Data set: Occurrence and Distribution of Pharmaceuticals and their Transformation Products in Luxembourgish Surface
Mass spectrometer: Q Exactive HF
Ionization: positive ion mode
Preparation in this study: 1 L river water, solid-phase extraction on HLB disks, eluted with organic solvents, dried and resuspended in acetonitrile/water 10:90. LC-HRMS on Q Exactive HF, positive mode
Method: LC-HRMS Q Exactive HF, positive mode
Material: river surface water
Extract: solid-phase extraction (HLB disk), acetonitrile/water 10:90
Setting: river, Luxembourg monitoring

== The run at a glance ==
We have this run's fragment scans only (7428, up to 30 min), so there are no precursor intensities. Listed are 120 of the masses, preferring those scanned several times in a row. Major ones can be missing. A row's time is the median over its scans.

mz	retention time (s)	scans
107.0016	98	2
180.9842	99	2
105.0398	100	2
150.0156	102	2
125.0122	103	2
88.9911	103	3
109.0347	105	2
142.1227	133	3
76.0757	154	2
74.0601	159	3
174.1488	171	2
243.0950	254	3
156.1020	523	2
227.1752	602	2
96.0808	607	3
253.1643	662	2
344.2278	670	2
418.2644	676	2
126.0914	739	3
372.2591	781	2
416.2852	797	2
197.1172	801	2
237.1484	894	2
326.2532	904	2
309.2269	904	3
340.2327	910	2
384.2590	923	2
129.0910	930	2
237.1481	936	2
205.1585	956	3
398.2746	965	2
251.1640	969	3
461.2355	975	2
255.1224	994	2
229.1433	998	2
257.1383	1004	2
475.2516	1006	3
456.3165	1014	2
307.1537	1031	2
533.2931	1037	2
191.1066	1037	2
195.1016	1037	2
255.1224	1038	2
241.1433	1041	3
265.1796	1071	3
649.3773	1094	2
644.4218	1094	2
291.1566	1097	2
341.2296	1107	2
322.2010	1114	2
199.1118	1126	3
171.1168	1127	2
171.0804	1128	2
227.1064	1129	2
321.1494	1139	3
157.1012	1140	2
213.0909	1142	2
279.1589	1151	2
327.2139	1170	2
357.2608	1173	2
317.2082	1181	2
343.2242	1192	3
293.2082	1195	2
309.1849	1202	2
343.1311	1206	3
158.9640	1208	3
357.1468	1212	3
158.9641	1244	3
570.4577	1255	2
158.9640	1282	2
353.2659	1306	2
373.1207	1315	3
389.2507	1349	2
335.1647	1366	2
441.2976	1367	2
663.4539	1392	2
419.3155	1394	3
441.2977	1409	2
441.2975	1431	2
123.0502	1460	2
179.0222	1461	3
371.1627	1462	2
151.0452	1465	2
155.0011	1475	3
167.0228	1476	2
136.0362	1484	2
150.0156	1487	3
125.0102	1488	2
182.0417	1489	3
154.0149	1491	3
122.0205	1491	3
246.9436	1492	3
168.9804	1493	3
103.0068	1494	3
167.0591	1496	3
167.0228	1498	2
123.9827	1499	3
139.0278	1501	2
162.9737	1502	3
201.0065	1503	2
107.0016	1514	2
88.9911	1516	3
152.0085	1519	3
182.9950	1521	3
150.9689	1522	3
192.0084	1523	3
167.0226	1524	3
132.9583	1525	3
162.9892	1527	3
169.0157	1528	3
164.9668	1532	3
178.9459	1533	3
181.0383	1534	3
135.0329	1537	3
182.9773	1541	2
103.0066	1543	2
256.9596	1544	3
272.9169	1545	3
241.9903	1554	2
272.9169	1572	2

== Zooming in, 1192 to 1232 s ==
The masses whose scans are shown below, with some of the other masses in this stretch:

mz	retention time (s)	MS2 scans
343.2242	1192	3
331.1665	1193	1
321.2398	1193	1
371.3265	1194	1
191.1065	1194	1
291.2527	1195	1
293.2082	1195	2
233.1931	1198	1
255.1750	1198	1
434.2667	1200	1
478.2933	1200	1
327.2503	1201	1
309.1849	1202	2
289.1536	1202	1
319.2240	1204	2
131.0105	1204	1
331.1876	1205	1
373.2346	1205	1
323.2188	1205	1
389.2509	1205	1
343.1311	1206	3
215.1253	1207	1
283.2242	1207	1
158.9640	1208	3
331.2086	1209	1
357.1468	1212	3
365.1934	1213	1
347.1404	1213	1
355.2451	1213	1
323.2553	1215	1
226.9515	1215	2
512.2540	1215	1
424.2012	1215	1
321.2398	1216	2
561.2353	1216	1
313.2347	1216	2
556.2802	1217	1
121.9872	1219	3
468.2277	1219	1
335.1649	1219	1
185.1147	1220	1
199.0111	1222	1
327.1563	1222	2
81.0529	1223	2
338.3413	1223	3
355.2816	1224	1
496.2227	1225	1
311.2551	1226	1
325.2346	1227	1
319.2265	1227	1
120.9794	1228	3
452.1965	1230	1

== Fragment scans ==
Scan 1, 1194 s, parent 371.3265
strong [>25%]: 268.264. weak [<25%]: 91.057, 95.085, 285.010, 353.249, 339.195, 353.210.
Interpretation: The ion is C21H43N2O3+.
Annotated peaks: 268.264 C17H34NO+

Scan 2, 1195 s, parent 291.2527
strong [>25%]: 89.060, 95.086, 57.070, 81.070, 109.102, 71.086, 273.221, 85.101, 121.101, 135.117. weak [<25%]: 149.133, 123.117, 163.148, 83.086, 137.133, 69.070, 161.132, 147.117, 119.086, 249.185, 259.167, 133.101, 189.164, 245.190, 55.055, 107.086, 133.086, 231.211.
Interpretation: C16H35O4+; most likely C16H34O4 as [M+H]+. No structure assigned.
Structure candidates for C16H34O4 [M+H]+, most likely first: 0.28 2-[2-(2-decoxyethoxy)ethoxy]ethanol, CCCCCCCCCCOCCOCCOCCO; 0.72 something else
Annotated peaks: 189.164 C14H21+; 149.133 C11H17+; 147.117 C11H15+; 137.133 C10H17+; 135.117 C10H15+; 133.101 C10H13+; 123.117 C9H15+; 121.101 C9H13+; 119.086 C9H11+; 109.102 C8H13+; 107.086 C8H11+; 95.086 C7H11+; 85.101 C6H13+; 83.086 C6H11+; 81.070 C6H9+; 71.086 C5H11+; 69.070 C5H9+; 57.070 C4H9+; 55.055 C4H7+

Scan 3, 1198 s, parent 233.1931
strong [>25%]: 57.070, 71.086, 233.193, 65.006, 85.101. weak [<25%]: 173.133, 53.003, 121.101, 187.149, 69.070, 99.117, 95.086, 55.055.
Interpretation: C13H29OS+; most likely C13H28OS as [M+H]+. No structure assigned.
Structure candidates for C13H28OS [M+H]+, most likely first: 0.47 1-methylsulfinyldodecane, CCCCCCCCCCCCS(C)=O; 0.53 something else
Annotated peaks: 233.193 C13H29OS+ precursor; 85.101 C6H13+; 71.086 C5H11+; 65.006 CH5OS+; 57.070 C4H9+

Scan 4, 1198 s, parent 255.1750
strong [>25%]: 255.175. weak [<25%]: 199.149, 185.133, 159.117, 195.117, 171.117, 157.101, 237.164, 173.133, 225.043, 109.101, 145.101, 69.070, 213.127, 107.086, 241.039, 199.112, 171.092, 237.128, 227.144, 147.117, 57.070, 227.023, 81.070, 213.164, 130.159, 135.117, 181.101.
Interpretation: Appears at about the same time as scan 3, and the two masses fit one molecule, C13H28OS, as [M+H]+ there and [M+Na]+ here. Going by this scan only: The ion is C18H23O+.
Annotated peaks: 255.175 C18H23O+ precursor; 237.164 C18H21+ (H2O lost); 227.144 C16H19O+ (C2H4 lost); 213.164 C16H21+ (C2H2O lost); 213.127 C15H17O+ (C3H6 lost); 199.149 C15H19+ (C3H4O lost); 199.112 C14H15O+ (C4H8 lost); 195.117 C15H15+ (C3H8O lost); 185.133 C14H17+ (C4H6O lost); 181.101 C14H13+ (C4H10O lost); 173.133 C13H17+ (C5H6O lost); 171.117 C13H15+ (C5H8O lost); 159.117 C12H15+ (C6H8O lost); 157.101 C12H13+ (C6H10O lost); 147.117 C11H15+; 145.101 C11H13+; 135.117 C10H15+; 109.101 C8H13+; 107.086 C8H11+; 81.070 C6H9+; 69.070 C5H9+; 57.070 C4H9+

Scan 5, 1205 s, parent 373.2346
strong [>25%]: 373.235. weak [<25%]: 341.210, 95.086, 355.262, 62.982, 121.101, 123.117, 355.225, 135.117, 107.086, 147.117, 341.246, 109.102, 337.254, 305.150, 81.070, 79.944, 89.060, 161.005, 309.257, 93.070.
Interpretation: C21H34NaO4+; most likely C21H34O4 as [M+Na]+. No structure assigned.
Structure candidates for C21H34O4 [M+Na]+, most likely first: 0.09 COC1C=C(CCCC(C)C=CC2C(C)(C)CCCC2(C)O)C(=O)O1; 0.05 COCC1=CCC2C(C)(C)CCCC2(C)C1CCC(=CC(=O)O)CO; 0.86 something else
Annotated peaks: 373.235 C21H34NaO4+ precursor; 355.225 C21H32NaO3+ (H2O lost); 341.210 C20H30NaO3+ (CH4O lost); 147.117 C11H15+; 135.117 C10H15+; 123.117 C9H15+; 121.101 C9H13+; 109.102 C8H13+; 107.086 C8H11+; 95.086 C7H11+; 93.070 C7H9+; 81.070 C6H9+

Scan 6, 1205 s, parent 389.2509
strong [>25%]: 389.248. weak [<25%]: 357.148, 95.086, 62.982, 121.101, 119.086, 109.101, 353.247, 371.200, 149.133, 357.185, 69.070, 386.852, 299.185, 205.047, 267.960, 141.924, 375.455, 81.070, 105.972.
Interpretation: Fragments with one fitting formula: 149.133 C11H17+, 121.101 C9H13+, 119.086 C9H11+, 109.101 C8H13+, 95.086 C7H11+.

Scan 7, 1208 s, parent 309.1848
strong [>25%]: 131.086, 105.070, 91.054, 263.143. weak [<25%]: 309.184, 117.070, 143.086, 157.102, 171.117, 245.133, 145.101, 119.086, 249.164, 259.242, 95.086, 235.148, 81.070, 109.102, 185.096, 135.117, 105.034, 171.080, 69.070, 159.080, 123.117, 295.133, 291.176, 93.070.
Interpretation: The ion is C21H25O2+.
Annotated peaks: 309.184 C21H25O2+ precursor; 263.143 C19H19O+ (C2H6O lost); 249.164 C19H21+ (C2H4O2 lost); 245.133 C19H17+; 171.117 C13H15+; 157.102 C12H13+; 145.101 C11H13+; 143.086 C11H11+; 131.086 C10H11+; 119.086 C9H11+; 117.070 C9H9+; 105.070 C8H9+; 91.054 C7H7+

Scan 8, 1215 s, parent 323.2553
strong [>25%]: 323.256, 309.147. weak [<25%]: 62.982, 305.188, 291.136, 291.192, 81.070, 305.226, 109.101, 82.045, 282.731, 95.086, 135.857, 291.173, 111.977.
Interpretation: Fragments with one fitting formula: 109.101 C8H13+, 95.086 C7H11+, 81.070 C6H9+.

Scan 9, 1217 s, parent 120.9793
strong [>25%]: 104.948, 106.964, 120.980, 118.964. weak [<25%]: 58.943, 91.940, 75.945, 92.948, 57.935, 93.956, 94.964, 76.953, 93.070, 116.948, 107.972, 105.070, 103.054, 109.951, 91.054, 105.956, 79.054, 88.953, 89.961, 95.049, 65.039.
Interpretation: Likely inorganic or metal-containing ion.

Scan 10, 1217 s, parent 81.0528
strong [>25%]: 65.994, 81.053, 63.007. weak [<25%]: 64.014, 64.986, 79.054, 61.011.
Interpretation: Best ion formula, uncertain: C5H6N+. What was isolated is the M+1 isotope of that ion.

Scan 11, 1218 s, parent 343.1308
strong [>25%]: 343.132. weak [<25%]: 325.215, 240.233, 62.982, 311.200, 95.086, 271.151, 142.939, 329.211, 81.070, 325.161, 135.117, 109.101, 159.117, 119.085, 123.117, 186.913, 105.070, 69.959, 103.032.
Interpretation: Fragments with one fitting formula: 159.117 C12H15+, 135.117 C10H15+, 123.117 C9H15+, 119.085 C9H11+, 109.101 C8H13+, 105.070 C8H9+, 95.086 C7H11+, 81.070 C6H9+.

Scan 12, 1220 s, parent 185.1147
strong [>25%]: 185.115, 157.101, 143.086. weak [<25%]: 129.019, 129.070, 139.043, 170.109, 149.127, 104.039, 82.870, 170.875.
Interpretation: No annotation.

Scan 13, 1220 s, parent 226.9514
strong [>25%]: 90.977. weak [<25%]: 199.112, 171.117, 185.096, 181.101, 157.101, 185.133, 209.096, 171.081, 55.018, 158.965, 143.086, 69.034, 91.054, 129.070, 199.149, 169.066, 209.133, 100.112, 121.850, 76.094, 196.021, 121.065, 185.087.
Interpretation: Likely salt cluster ion.

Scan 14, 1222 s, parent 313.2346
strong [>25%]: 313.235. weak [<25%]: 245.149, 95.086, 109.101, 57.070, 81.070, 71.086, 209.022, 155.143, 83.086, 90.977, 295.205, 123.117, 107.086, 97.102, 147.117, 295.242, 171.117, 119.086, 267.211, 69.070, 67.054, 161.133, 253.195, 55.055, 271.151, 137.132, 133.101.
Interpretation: Fragments with one fitting formula: 109.101 C8H13+, 107.086 C8H11+, 97.102 C7H13+, 95.086 C7H11+, 83.086 C6H11+, 81.070 C6H9+, 71.086 C5H11+, 69.070 C5H9+, 67.054 C5H7+, 57.070 C4H9+, 55.055 C4H7+.

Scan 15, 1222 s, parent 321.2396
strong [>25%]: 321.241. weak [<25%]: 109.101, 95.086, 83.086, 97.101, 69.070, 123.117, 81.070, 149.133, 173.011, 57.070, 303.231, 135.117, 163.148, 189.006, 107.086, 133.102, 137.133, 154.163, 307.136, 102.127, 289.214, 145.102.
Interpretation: Best ion formula, uncertain: C18H34NaO3+.
Annotated peaks: 321.241 C18H34NaO3+ precursor; 303.231 C18H32NaO2+ (H2O lost); 289.214 C17H30NaO2+ (CH4O lost); 163.148 C12H19+; 149.133 C11H17+; 145.102 C11H13+; 137.133 C10H17+; 135.117 C10H15+; 133.102 C10H13+; 123.117 C9H15+; 109.101 C8H13+; 107.086 C8H11+; 97.101 C7H13+; 95.086 C7H11+; 83.086 C6H11+; 81.070 C6H9+; 69.070 C5H9+; 57.070 C4H9+

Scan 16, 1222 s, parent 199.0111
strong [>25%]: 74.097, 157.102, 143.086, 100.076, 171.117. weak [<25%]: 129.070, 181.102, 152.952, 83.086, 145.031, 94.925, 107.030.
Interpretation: Likely nickel adduct ion: NiC4H13O5+. This scan alone may not settle the call.

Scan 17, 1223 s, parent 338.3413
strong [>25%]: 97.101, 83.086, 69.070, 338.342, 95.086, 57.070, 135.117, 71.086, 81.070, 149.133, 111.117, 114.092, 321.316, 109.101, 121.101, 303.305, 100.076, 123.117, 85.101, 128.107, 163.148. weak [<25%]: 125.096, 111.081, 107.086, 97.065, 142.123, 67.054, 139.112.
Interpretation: C22H44NO+; most likely C22H43NO as [M+H]+. No structure assigned.
Annotated peaks: 338.342 C22H44NO+ precursor; 321.316 C22H41O+ (NH3 lost); 303.305 C22H39+ (H2O + NH3 lost); 163.148 C12H19+; 149.133 C11H17+; 142.123 C8H16NO+; 139.112 C9H15O+; 135.117 C10H15+; 128.107 C7H14NO+; 125.096 C8H13O+; 123.117 C9H15+; 121.101 C9H13+; 114.092 C6H12NO+; 111.117 C8H15+; 111.081 C7H11O+; 109.101 C8H13+; 107.086 C8H11+; 100.076 C5H10NO+; 97.101 C7H13+; 97.065 C6H9O+; 95.086 C7H11+; 85.101 C6H13+; 83.086 C6H11+; 81.070 C6H9+; 71.086 C5H11+; 69.070 C5H9+; 67.054 C5H7+; 57.070 C4H9+

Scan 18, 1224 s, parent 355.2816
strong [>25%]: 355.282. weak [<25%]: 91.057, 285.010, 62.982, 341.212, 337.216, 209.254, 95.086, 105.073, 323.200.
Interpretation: Best ion formula, uncertain: C19H40NaO4+. This ion alone may not settle the call.

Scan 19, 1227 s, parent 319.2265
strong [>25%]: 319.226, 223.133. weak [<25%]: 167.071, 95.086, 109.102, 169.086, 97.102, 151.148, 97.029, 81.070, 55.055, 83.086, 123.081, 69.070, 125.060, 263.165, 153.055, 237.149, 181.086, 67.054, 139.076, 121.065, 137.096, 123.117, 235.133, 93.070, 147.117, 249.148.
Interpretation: The ion is C20H31O3+.
Annotated peaks: 319.226 C20H31O3+ precursor; 263.165 C16H23O3+ (C4H8 lost); 237.149 C14H21O3+ (C6H10 lost); 235.133 C14H19O3+ (C6H12 lost); 223.133 C13H19O3+ (C7H12 lost); 181.086 C10H13O3+; 169.086 C9H13O3+; 167.071 C9H11O3+; 153.055 C8H9O3+; 151.148 C11H19+; 147.117 C11H15+; 139.076 C8H11O2+; 137.096 C9H13O+; 125.060 C7H9O2+; 123.117 C9H15+; 123.081 C8H11O+; 121.065 C8H9O+; 109.102 C8H13+; 97.102 C7H13+; 97.029 C5H5O2+; 95.086 C7H11+; 93.070 C7H9+; 83.086 C6H11+; 81.070 C6H9+; 69.070 C5H9+; 67.054 C5H7+; 55.055 C4H7+

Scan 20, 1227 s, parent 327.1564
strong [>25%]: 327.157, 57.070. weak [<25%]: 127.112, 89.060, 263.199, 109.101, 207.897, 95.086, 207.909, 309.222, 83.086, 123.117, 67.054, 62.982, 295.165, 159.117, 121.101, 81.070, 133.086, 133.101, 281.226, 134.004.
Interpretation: Best ion formula, uncertain: C18H24NaO4+. This scan alone may not settle the call.
Structure candidates for C18H24O4 [M+Na]+, most likely first: 0.25 Estetrol, CC12CCC3c4ccc(O)cc4CCC3C1C(O)C(O)C2O; 0.75 something else
Annotated peaks: 327.157 C18H24NaO4+ precursor; 159.117 C12H15+; 133.101 C10H13+; 127.112 C8H15O+; 123.117 C9H15+; 121.101 C9H13+; 109.101 C8H13+; 95.086 C7H11+; 83.086 C6H11+; 81.070 C6H9+; 67.054 C5H7+; 57.070 C4H9+

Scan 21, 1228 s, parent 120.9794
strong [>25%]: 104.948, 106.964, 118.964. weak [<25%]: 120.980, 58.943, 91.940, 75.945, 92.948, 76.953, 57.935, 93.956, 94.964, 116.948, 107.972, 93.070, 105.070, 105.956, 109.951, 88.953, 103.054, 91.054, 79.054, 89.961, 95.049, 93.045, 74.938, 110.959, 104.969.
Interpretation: Likely inorganic or metal-containing ion.

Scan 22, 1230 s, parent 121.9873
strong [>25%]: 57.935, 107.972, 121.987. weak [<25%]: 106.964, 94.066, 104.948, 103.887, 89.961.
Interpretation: Likely inorganic or metal-containing ion.

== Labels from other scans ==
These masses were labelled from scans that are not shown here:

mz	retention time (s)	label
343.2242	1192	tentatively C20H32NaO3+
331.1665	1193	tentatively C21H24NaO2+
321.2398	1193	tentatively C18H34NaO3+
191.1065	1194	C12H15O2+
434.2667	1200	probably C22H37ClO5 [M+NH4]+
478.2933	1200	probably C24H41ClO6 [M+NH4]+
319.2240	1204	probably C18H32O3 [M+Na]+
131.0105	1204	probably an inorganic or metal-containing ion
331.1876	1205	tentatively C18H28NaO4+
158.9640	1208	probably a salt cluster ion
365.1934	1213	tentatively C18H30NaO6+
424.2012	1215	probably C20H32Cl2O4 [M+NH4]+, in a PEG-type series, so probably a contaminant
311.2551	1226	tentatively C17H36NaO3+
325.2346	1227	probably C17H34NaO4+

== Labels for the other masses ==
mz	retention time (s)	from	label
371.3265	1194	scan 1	C21H43N2O3+
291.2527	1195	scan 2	probably C16H34O4 [M+H]+
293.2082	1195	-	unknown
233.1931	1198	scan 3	probably C13H28OS [M+H]+
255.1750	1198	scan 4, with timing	C18H23O+, though it may just be [M+Na]+ of the molecule that gives 233.1931 (C13H28OS)
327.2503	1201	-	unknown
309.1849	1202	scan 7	C21H25O2+
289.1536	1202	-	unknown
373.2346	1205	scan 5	probably C21H34O4 [M+Na]+
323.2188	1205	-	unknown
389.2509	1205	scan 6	unknown
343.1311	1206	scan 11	unknown
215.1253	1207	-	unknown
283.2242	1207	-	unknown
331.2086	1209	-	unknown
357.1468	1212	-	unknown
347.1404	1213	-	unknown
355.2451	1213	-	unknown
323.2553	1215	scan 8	unknown
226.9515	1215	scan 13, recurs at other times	probably a salt cluster ion (perhaps background, or a peak's tail)
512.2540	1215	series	likely a PEG-type polymer or detergent, one of a series with steps of C2H4O
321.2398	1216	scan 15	tentatively C18H34NaO3+
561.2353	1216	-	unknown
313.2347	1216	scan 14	unknown
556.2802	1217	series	likely a PEG-type polymer or detergent, one of a series with steps of C2H4O
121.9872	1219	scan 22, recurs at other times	probably an inorganic or metal-containing ion (perhaps background, or a peak's tail)
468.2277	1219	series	likely a PEG-type polymer or detergent, one of a series with steps of C2H4O
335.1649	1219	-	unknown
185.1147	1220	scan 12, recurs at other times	unknown (perhaps background, or a peak's tail)
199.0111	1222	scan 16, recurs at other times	probably a nickel adduct ion (perhaps background, or a peak's tail)
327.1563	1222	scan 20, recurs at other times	tentatively C18H24NaO4+ (perhaps background, or a peak's tail)
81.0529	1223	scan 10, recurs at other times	perhaps an isotope peak of C5H6N+ (perhaps background, or a peak's tail)
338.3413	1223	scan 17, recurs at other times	probably C22H43NO [M+H]+ (perhaps background, or a peak's tail)
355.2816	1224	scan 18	tentatively C19H40NaO4+
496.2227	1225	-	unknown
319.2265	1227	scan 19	C20H31O3+
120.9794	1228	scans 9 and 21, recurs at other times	probably an inorganic or metal-containing ion (perhaps background, or a peak's tail)
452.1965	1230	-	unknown